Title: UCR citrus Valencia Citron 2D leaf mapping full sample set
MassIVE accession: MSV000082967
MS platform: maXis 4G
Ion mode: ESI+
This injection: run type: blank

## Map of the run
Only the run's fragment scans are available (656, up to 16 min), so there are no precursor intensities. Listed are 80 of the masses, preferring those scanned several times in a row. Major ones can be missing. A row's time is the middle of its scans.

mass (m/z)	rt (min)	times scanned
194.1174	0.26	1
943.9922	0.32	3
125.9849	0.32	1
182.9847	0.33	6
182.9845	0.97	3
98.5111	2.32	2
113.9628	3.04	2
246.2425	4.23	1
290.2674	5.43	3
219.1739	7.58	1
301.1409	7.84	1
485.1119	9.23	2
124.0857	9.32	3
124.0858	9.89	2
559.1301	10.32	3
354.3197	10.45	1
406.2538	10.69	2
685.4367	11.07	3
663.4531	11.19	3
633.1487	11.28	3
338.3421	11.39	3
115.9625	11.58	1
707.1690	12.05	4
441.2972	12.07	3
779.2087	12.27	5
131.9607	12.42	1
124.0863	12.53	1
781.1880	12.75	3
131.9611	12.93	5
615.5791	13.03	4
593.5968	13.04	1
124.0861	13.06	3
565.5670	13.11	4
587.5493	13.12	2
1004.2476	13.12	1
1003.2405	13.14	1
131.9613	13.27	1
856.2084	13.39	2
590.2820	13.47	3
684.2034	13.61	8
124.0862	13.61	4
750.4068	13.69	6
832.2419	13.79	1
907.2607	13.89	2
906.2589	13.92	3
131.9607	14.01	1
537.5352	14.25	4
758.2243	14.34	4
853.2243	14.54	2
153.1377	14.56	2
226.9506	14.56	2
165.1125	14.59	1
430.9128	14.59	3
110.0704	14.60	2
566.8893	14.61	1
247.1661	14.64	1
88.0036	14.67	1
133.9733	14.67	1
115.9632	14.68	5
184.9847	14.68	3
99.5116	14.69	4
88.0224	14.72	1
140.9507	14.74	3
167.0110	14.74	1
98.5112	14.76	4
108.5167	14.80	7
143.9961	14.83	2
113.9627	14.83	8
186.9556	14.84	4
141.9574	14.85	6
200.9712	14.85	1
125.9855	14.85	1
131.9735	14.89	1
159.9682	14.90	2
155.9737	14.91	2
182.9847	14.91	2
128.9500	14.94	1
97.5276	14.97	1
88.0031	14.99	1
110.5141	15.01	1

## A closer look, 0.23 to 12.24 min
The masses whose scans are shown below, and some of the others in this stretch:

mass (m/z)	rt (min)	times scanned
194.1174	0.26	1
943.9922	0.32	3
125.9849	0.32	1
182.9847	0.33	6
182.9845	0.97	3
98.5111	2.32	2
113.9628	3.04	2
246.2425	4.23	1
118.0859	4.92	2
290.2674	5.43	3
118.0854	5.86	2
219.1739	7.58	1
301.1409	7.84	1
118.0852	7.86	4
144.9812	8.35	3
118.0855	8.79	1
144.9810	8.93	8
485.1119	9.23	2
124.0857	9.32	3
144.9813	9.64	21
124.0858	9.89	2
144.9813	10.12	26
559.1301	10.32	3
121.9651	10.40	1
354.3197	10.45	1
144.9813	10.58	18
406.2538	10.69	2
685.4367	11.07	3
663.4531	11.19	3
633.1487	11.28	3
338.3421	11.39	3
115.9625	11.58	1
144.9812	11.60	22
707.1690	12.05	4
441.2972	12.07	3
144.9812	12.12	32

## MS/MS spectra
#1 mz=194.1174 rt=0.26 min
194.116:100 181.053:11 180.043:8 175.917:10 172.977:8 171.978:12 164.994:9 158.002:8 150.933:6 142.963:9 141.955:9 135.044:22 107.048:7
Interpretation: Tentative composition C11H16NO2+.

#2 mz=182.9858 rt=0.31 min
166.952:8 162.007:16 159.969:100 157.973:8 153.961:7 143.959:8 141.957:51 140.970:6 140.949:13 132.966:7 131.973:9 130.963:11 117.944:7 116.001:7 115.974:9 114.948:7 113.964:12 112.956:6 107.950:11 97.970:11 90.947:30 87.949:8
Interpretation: Likely inorganic or metal-containing ion. Confidence 0.80.

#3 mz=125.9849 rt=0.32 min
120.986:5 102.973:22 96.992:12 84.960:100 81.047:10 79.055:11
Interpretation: Reads as calcium adduct ion (CaC3H4NO2+). Confidence 0.89.

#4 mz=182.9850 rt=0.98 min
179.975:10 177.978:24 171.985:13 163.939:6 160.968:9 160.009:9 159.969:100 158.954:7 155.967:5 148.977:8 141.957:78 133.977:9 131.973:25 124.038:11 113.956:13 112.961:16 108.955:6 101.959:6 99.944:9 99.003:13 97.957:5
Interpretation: Likely inorganic or metal-containing ion. Confidence 0.80.

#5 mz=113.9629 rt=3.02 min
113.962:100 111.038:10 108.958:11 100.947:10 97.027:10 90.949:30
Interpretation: Reads as iron adduct ion (FeC2H4NO+). This scan alone may not settle the call. Confidence 0.85.

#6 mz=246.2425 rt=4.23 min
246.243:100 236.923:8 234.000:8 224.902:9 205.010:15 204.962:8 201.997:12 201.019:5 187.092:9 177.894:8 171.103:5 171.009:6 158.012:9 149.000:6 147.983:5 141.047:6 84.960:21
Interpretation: Tentative composition C14H32NO2+. This scan alone may not settle the call.

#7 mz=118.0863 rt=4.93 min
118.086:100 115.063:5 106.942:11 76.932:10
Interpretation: Tentative composition C5H12NO2+.

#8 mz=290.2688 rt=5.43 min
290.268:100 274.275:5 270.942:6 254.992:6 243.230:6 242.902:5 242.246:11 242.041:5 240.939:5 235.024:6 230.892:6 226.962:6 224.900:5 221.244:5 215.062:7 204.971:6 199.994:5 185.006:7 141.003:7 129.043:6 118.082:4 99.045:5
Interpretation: Tentative composition C16H36NO3+.

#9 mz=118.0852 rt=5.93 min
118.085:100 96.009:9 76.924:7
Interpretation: Tentative composition C5H12NO2+.

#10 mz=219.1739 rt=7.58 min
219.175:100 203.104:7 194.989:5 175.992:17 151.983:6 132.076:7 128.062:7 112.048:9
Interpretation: Tentative composition C15H23O+. This scan alone may not settle the call.

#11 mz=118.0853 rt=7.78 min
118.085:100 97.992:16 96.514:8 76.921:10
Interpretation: Tentative composition C5H12NO2+. This scan alone may not settle the call.

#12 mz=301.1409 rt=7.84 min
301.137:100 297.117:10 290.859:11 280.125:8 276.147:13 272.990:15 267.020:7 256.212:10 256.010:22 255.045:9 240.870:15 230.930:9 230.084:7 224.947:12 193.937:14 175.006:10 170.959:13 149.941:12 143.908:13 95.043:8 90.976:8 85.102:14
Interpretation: Tentative composition C16H22NaO4+. This scan alone may not settle the call. Much of the strong signal is not assigned to this ion.

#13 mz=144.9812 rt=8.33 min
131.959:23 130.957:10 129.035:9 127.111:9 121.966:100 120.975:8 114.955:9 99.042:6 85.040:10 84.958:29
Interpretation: Tentative composition C2H7ClO3P+. This scan alone may not settle the call. Much of the strong signal is not assigned to this ion.

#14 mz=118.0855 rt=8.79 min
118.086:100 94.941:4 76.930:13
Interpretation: Tentative composition C5H12NO2+. This scan alone may not settle the call.

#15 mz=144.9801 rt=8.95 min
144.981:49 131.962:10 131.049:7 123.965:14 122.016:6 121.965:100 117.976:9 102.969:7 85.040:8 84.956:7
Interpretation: Likely inorganic or metal-containing ion. Confidence 0.80.

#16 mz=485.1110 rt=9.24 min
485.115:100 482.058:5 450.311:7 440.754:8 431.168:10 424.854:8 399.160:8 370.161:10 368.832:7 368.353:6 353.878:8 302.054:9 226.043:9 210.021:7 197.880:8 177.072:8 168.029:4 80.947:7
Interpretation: Tentative composition C23H21F3N2NaO3S+. This ion alone may not settle the call.

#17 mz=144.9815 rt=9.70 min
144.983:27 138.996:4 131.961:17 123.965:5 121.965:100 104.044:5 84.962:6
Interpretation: Likely inorganic or metal-containing ion. Confidence 0.80.

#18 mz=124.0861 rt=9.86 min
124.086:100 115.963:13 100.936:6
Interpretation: Tentative composition C6H10N3+. This scan alone may not settle the call.

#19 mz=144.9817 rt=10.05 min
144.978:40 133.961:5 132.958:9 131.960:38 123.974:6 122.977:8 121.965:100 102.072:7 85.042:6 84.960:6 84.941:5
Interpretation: Likely inorganic or metal-containing ion. Confidence 0.80.

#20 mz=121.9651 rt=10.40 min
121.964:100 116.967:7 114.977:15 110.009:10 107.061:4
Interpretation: Likely inorganic or metal-containing ion. This scan alone may not settle the call. Confidence 0.62.

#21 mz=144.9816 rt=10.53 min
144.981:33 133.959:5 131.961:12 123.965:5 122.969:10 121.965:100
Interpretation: Likely inorganic or metal-containing ion. Confidence 0.80.

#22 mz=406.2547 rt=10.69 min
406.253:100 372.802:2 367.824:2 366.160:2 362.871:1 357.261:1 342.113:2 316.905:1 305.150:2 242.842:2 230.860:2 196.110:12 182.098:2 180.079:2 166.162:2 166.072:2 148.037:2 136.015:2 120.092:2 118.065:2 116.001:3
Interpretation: Ion formula C30H32N+; adduct and structure open. This scan alone may not settle the call.

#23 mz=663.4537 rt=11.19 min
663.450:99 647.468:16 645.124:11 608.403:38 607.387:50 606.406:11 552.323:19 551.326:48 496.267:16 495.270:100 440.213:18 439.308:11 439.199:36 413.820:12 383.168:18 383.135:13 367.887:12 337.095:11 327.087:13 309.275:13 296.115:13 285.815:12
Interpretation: Ion formula C42H64O4P+; adduct and structure open. This scan alone may not settle the call.

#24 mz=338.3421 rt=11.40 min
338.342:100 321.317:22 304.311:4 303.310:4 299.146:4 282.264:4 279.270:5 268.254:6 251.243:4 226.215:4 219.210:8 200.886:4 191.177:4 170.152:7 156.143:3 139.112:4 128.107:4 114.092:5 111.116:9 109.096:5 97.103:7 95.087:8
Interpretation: Likely formula C22H43NO ([M+H]+, ion C22H44NO+).

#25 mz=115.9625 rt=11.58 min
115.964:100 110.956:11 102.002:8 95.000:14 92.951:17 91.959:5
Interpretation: Likely inorganic or metal-containing ion. This scan alone may not settle the call. Confidence 0.77.

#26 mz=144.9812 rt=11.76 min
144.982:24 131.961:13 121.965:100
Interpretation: Likely inorganic or metal-containing ion. Confidence 0.80.

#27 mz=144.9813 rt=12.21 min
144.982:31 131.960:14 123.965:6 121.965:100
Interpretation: Likely inorganic or metal-containing ion. Confidence 0.80.

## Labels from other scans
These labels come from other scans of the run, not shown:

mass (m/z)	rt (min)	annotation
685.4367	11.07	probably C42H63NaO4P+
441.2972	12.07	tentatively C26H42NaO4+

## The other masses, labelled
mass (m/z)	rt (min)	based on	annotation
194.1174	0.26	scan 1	tentatively C11H16NO2+
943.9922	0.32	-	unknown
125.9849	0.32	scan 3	probably a calcium adduct ion
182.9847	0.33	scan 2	probably an inorganic or metal-containing ion
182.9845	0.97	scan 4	probably an inorganic or metal-containing ion
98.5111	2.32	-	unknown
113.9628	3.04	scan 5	probably an iron adduct ion
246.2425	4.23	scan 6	tentatively C14H32NO2+
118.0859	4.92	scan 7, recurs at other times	tentatively C5H12NO2+ (perhaps background, or a peak's tail)
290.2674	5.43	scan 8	tentatively C16H36NO3+
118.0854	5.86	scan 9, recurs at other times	tentatively C5H12NO2+ (perhaps background, or a peak's tail)
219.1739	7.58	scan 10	tentatively C15H23O+
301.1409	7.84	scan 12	tentatively C16H22NaO4+ (the spectrum may be mixed)
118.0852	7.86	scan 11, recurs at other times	tentatively C5H12NO2+ (perhaps background, or a peak's tail)
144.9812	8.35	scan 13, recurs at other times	tentatively C2H7ClO3P+ (the spectrum may be mixed) (perhaps background, or a peak's tail)
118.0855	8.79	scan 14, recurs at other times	tentatively C5H12NO2+ (perhaps background, or a peak's tail)
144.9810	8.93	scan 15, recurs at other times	probably an inorganic or metal-containing ion (perhaps background, or a peak's tail)
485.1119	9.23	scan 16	tentatively C23H21F3N2NaO3S+
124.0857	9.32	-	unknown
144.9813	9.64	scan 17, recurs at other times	probably an inorganic or metal-containing ion (perhaps background, or a peak's tail)
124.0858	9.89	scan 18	tentatively C6H10N3+
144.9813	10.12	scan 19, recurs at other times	probably an inorganic or metal-containing ion (perhaps background, or a peak's tail)
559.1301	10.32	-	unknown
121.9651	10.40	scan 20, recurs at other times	probably an inorganic or metal-containing ion (perhaps background, or a peak's tail)
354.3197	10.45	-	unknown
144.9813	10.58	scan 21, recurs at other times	probably an inorganic or metal-containing ion (perhaps background, or a peak's tail)
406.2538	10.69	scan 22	probably C30H32N+
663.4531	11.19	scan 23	probably C42H64O4P+
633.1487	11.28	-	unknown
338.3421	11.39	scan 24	probably C22H43NO [M+H]+
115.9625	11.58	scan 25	probably an inorganic or metal-containing ion
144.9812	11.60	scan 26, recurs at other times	probably an inorganic or metal-containing ion (perhaps background, or a peak's tail)
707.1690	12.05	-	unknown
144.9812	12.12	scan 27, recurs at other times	probably an inorganic or metal-containing ion (perhaps background, or a peak's tail)